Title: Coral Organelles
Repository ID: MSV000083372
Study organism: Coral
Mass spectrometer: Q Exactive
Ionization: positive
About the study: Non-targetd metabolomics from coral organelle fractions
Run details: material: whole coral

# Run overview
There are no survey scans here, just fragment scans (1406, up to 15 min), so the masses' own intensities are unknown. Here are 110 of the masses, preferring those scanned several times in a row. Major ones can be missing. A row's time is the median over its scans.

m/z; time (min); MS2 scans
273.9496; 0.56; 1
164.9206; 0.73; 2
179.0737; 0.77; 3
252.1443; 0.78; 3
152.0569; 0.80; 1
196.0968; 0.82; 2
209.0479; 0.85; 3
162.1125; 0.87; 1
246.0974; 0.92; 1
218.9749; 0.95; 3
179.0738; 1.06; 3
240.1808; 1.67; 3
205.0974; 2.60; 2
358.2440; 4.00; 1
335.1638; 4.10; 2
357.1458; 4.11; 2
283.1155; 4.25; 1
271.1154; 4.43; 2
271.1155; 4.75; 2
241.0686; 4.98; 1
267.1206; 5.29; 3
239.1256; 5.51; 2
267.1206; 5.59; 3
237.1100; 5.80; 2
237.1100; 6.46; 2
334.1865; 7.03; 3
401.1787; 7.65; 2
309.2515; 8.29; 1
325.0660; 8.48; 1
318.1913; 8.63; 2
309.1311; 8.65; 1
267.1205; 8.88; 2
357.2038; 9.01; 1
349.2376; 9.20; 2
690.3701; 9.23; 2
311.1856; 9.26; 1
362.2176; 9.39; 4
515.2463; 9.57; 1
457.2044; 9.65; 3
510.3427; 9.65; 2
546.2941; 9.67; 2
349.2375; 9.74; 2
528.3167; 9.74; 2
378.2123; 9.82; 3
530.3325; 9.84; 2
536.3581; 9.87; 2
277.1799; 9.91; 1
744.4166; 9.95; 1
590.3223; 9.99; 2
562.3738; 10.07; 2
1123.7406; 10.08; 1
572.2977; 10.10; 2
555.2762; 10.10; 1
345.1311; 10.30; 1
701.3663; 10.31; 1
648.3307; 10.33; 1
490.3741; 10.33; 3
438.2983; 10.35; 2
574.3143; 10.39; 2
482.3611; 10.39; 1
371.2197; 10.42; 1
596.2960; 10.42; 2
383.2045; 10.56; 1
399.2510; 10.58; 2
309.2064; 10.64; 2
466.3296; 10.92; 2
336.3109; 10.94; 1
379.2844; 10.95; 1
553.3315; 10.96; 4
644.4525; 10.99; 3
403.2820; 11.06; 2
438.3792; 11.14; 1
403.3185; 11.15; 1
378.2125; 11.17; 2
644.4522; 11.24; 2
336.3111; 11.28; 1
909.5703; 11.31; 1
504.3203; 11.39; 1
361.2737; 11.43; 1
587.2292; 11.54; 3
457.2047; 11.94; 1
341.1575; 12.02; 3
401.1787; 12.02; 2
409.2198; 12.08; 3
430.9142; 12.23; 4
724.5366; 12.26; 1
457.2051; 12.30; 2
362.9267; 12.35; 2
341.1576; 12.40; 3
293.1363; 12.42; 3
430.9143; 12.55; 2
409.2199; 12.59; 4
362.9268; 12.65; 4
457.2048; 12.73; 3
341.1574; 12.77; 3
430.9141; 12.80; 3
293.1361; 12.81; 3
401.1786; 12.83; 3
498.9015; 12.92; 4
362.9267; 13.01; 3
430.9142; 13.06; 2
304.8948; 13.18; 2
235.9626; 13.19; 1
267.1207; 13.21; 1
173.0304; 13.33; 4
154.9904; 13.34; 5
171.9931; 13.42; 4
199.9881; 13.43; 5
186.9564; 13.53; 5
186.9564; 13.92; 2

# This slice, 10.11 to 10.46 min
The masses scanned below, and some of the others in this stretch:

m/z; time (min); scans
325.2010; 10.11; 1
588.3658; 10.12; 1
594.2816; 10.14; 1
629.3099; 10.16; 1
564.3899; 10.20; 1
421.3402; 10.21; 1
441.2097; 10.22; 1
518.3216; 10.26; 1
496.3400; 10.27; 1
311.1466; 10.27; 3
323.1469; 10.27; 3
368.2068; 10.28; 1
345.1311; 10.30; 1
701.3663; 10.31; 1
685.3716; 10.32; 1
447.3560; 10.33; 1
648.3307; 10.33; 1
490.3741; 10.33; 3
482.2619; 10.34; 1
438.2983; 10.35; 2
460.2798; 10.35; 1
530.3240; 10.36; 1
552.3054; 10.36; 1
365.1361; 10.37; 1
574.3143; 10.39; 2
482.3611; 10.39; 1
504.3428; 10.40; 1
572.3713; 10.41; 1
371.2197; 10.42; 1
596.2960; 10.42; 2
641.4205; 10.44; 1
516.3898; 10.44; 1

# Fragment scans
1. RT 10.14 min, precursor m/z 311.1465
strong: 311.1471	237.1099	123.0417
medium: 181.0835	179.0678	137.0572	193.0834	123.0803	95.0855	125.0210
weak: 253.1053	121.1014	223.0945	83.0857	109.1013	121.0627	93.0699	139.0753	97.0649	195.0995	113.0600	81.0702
Ion C14H24NaO6+, likely [M+Na]+ of C14H24O6; structure open. (p = 0.85).
Assigned peaks: 311.1471 C14H24NaO6+ precursor; 253.1053 C11H18NaO5+ loss of C3H6O; 237.1099 C11H18NaO4+ loss of C3H6O2; 223.0945 C10H16NaO4+ loss of C4H8O2; 195.0995 C9H16NaO3+; 193.0834 C9H14NaO3+; 181.0835 C8H14NaO3+; 179.0678 C8H12NaO3+; 139.0753 C8H11O2+; 137.0572 C6H10NaO2+; 125.0210 C4H6NaO3+; 121.1014 C9H13+; 121.0627 C6H10NaO+; 113.0600 C6H9O2+; 109.1013 C8H13+; 97.0649 C6H9O+; 95.0855 C7H11+; 93.0699 C7H9+; 83.0857 C6H11+; 81.0702 C6H9+

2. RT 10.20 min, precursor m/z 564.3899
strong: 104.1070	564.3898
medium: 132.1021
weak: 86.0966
Formula only (level 4): ion C32H54NO7+; adduct uncertain.
Assigned peaks: 564.3898 C32H54NO7+ precursor; 132.1021 C6H14NO2+; 104.1070 C5H14NO+; 86.0966 C5H12N+

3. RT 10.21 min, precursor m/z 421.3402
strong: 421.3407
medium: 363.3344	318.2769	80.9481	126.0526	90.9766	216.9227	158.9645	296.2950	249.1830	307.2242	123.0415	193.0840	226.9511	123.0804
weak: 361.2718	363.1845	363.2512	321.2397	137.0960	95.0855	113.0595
Likely pendecamaine, CCCCCCCCCCCCCCCC(=O)NCCC[N+](C)(C)CC(=O)[O-] or a close isomer (C23H46N2O3, [M+Na]+). (p = 0.76).
Assigned peaks: 421.3407 C23H46N2NaO3+ precursor; 363.3344 C21H44N2NaO+ loss of C2H2O2; 361.2718 C21H38NaO3+ loss of C2H8N2; 321.2397 C18H34NaO3+; 318.2769 C19H37NNaO+; 307.2242 C17H32NaO3+; 296.2950 C19H38NO+; 249.1830 C14H26NaO2+; 193.0840 C9H14NaO3+; 137.0960 C9H13O+; 126.0526 C4H9NNaO2+; 113.0595 C6H9O2+; 95.0855 C7H11+

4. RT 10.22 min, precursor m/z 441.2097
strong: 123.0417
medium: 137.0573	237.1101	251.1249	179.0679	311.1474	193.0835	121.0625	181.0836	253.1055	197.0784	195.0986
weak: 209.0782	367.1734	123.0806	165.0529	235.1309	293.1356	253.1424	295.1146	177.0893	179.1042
Ion C20H34NaO9+, likely [M+Na]+ of C20H34O9; structure open. (p = 0.87).
Assigned peaks: 367.1734 C17H28NaO7+ loss of C3H6O2; 311.1474 C14H24NaO6+; 295.1146 C13H20NaO6+; 293.1356 C14H22NaO5+; 253.1055 C11H18NaO5+; 251.1249 C12H20NaO4+; 237.1101 C11H18NaO4+; 235.1309 C12H20NaO3+; 209.0782 C9H14NaO4+; 197.0784 C8H14NaO4+; 195.0986 C9H16NaO3+; 193.0835 C9H14NaO3+; 181.0836 C8H14NaO3+; 179.1042 C9H16NaO2+; 179.0679 C8H12NaO3+; 177.0893 C9H14NaO2+; 165.0529 C7H10NaO3+; 137.0573 C6H10NaO2+; 121.0625 C6H10NaO+

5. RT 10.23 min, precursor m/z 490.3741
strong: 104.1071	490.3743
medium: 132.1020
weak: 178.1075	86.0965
Composition C26H52NO7+; not identified further. (p = 0.99).
Assigned peaks: 490.3743 C26H52NO7+ precursor; 178.1075 C7H16NO4+; 132.1020 C6H14NO2+; 104.1071 C5H14NO+; 86.0965 C5H12N+

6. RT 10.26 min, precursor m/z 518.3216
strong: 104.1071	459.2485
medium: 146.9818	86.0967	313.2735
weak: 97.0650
[M+Na]+ of LPC 16:0, C24H50NO7P; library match, given at the level the spectrum supports. The spectrum gives chain length, not branching or attachment site.
Assigned peaks: 459.2485 C21H41NaO7P+ loss of C3H9N; 313.2735 C19H37O3+; 146.9818 C2H5NaO4P+; 104.1071 C5H14NO+; 86.0967 C5H12N+

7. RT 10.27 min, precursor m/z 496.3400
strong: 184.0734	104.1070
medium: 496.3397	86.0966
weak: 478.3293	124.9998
Appears at about the same time as scan 6, and the two masses fit one molecule, C24H50NO7P, as [M+Na]+ there and [M+H]+ here. Level 3: LPC 16:0 | C24H50NO7P | [M+H]+.
Assigned peaks: 496.3397 C24H51NO7P+ precursor; 478.3293 C24H49NO6P+ loss of H2O; 184.0734 C5H15NO4P+; 124.9998 C2H6O4P+; 104.1070 C5H14NO+; 86.0966 C5H12N+

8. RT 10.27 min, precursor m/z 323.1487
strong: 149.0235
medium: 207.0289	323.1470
Ion formula probably C15H24NaO6+. (p = 0.67).
Assigned peaks: 323.1470 C15H24NaO6+ precursor; 149.0235 C8H5O3+

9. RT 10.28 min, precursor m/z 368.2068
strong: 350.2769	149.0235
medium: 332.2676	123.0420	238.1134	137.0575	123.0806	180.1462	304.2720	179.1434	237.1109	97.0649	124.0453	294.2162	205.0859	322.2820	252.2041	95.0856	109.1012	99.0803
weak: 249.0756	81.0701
Composition C19H30NO6+; not identified further. A better scan would help confirm this.

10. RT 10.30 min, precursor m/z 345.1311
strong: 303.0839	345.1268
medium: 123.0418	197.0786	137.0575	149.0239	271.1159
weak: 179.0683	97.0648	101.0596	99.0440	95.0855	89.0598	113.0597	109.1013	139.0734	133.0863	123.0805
Mass differences fit C3H6 to 303.0839. Small ions: 101.0596 C5H9O2+, 99.0440 C5H7O2+, 97.0648 C6H9O+. Formula candidates: C17H22NaO6+, score 0.25.

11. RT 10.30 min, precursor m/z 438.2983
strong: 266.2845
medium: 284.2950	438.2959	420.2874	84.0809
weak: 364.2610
LPE O-16:1, C21H44NO6P, [M+H]+ (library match).
Assigned peaks: 438.2959 C21H45NO6P+ precursor; 420.2874 C21H43NO5P+ loss of H2O; 364.2610 C18H39NO4P+ loss of C3H6O2; 284.2950 C18H38NO+; 266.2845 C18H36N+; 84.0809 C5H10N+

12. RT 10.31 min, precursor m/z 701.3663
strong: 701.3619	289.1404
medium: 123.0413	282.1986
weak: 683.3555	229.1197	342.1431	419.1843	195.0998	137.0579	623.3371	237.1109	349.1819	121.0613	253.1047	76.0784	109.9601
Mass differences fit H2O to 683.3555.

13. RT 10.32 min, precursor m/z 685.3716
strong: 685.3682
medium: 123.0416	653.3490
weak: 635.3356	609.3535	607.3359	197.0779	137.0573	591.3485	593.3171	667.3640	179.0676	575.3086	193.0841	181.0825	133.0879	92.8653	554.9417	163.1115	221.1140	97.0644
Small ions: 163.1115 C11H15O+, 97.0644 C6H9O+.

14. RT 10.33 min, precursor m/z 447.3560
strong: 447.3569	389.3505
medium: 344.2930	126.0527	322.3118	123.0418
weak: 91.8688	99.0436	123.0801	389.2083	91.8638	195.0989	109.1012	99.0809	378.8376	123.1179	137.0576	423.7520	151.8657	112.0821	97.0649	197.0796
Tentatively CCCCCCCCC=CCCCCCCCC(=O)NCCC[N+](C)(C)CC(=O)[O-] or a related isomer (C25H48N2O3, [M+Na]+). (p = 0.50).
Assigned peaks: 447.3569 C25H48N2NaO3+ precursor; 389.3505 C23H46N2NaO+ loss of C2H2O2; 344.2930 C21H39NNaO+; 195.0989 C9H16NaO3+; 137.0576 C6H10NaO2+; 126.0527 C4H9NNaO2+; 109.1012 C8H13+; 99.0809 C6H11O+; 99.0436 C5H7O2+; 97.0649 C6H9O+

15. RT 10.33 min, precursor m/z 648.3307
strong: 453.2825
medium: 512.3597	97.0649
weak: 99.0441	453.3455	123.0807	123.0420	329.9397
Small ions: 99.0441 C5H7O2+, 97.0649 C6H9O+.

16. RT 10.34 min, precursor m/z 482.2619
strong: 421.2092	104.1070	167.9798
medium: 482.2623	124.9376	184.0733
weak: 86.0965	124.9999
Elutes with scan 11, and the two masses fit one molecule, C21H44NO6P, as [M+H]+ there and [M+2Na-H]+ here. From this scan alone: Small ions: 104.1070 C5H14NO+, 86.0965 C5H12N+. Possible markers: 104.1070 (choline).

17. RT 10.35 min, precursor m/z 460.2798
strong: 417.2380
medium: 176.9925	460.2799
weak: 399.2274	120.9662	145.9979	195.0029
Appears at about the same time as scan 11, and the two masses fit one molecule, C21H44NO6P, as [M+H]+ there and [M+Na]+ here. Tentatively the lipid LPE O-16:1 (C21H44NO6P, [M+Na]+). (p = 0.54).
Assigned peaks: 460.2799 C21H44NNaO6P+ precursor; 417.2380 C19H39NaO6P+ loss of C2H5N; 399.2274 C19H37NaO5P+ loss of C2H7NO; 195.0029 C3H9NaO6P+; 176.9925 C3H7NaO5P+; 145.9979 C2H6NNaO3P+

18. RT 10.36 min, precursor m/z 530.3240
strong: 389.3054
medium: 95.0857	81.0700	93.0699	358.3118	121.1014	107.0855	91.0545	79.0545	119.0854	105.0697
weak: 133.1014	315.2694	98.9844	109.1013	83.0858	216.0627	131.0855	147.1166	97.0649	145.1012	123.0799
Fragments are those of a lysophosphatidylethanolamine. Mass fits LPE 22:4, C27H48NO7P, as [M+H]+.
Assigned peaks: 389.3054 C25H41O3+; 358.3118 C24H40NO+; 315.2694 C22H35O+; 216.0627 C5H15NO6P+; 147.1166 C11H15+; 145.1012 C11H13+; 133.1014 C10H13+; 131.0855 C10H11+; 121.1014 C9H13+; 119.0854 C9H11+; 109.1013 C8H13+; 107.0855 C8H11+; 105.0697 C8H9+; 98.9844 H4O4P+; 97.0649 C6H9O+; 95.0857 C7H11+; 93.0699 C7H9+; 91.0545 C7H7+; 83.0858 C6H11+; 81.0700 C6H9+; 79.0545 C6H7+

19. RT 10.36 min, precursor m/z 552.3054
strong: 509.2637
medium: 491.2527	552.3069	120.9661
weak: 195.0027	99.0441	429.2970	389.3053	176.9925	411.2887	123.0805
Elutes with scan 18, and the two masses fit one molecule, C27H48NO7P, as [M+H]+ there and [M+Na]+ here. Tentatively the lipid LPE 22:4 (C27H48NO7P, [M+Na]+). (p = 0.57).
Assigned peaks: 552.3069 C27H48NNaO7P+ precursor; 509.2637 C25H43NaO7P+ loss of C2H5N; 491.2527 C25H41NaO6P+ loss of C2H7NO; 389.3053 C25H41O3+; 195.0027 C3H9NaO6P+; 176.9925 C3H7NaO5P+; 99.0441 C5H7O2+

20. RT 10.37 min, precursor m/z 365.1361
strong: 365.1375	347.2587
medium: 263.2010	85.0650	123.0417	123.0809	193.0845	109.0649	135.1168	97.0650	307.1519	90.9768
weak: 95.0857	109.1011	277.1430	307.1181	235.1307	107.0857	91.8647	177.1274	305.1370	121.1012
Ion formula probably C20H22NaO5+. A better scan would help confirm this. (p = 0.79).
Assigned peaks: 365.1375 C20H22NaO5+ precursor; 277.1430 C16H21O4+ loss of C4HNaO; 193.0845 C9H14NaO3+; 177.1274 C12H17O+; 135.1168 C10H15+; 121.1012 C9H13+; 109.1011 C8H13+; 109.0649 C7H9O+; 107.0857 C8H11+; 97.0650 C6H9O+; 95.0857 C7H11+; 85.0650 C5H9O+

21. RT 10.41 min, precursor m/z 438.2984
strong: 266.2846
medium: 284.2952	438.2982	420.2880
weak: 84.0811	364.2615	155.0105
C21H44NO6P, seen as [M+H]+: LPE O-16:1. (ether lysophosphatidylethanolamine).
Assigned peaks: 438.2982 C21H45NO6P+ precursor; 420.2880 C21H43NO5P+ loss of H2O; 364.2615 C18H39NO4P+ loss of C3H6O2; 284.2952 C18H38NO+; 266.2846 C18H36N+; 155.0105 C3H8O5P+; 84.0811 C5H10N+

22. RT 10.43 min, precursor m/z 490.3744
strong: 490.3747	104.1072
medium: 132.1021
Composition C26H52NO7+; not identified further. (p = 0.99).
Assigned peaks: 490.3747 C26H52NO7+ precursor; 132.1021 C6H14NO2+; 104.1072 C5H14NO+

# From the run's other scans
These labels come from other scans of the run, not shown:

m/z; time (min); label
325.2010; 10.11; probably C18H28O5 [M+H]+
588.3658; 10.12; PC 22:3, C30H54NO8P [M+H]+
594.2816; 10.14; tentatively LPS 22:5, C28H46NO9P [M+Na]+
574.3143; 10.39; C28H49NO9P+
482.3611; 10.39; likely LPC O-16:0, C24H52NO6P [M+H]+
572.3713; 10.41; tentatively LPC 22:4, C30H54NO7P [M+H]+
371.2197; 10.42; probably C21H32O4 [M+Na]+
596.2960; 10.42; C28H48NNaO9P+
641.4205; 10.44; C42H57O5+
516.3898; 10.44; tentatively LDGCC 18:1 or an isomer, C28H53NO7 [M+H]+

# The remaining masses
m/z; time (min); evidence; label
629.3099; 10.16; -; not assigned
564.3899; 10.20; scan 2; C32H54NO7+
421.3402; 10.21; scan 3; likely pendecamaine or an isomer, C23H46N2O3 [M+Na]+, usually a lab contaminant
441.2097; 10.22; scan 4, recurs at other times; probably C20H34O9 [M+Na]+ (perhaps background, or a peak's tail)
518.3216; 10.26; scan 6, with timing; probably [M+Na]+ of the molecule that gives 496.3400 (LPC 16:0)
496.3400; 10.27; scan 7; LPC 16:0, C24H50NO7P [M+H]+
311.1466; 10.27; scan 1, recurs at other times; probably C14H24O6 [M+Na]+ (perhaps background, or a peak's tail)
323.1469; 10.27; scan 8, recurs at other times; tentatively C15H24NaO6+ (perhaps background, or a peak's tail)
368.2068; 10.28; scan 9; probably C19H30NO6+
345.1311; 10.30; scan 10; not assigned
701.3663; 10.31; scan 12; not assigned
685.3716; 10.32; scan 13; not assigned
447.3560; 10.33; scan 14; tentatively CCCCCCCCC=CCCCCCCCC(=O)NCCC[N+](C)(C)CC(=O)[O-] or an isomer, C25H48N2O3 [M+Na]+, usually a lab contaminant
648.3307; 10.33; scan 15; not assigned
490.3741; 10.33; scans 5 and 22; C26H52NO7+
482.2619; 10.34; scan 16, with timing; probably [M+2Na-H]+ of the molecule that gives 438.2983 (putatively LPE O-16:1)
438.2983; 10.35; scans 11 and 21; putatively LPE O-16:1, C21H44NO6P [M+H]+
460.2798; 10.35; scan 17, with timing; probably [M+Na]+ of the molecule that gives 438.2983 (putatively LPE O-16:1)
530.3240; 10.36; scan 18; LPE 22:4, C27H48NO7P [M+H]+
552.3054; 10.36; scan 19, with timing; probably [M+Na]+ of the molecule that gives 530.3240 (LPE 22:4)
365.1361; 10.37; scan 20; tentatively C20H22NaO5+
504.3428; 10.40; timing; probably [M+Na]+ of the molecule that gives 482.3611 (likely LPC O-16:0)

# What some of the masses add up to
- At 10.27 min, 2 masses probably come from one molecule, LPC 16:0 (C24H50NO7P): 496.3400 [M+H]+ and 518.3216 [M+Na]+.
- At 10.35 min, 3 masses probably come from one molecule, putatively LPE O-16:1 (C21H44NO6P): 438.2983 [M+H]+, 460.2798 [M+Na]+ and 482.2619 [M+2Na-H]+.
- At 10.36 min, 2 masses probably come from one molecule, LPE 22:4 (C27H48NO7P): 530.3240 [M+H]+ and 552.3054 [M+Na]+.
- At 10.39 min, 2 masses probably come from one molecule, likely LPC O-16:0 (C24H52NO6P): 482.3611 [M+H]+ and 504.3428 [M+Na]+.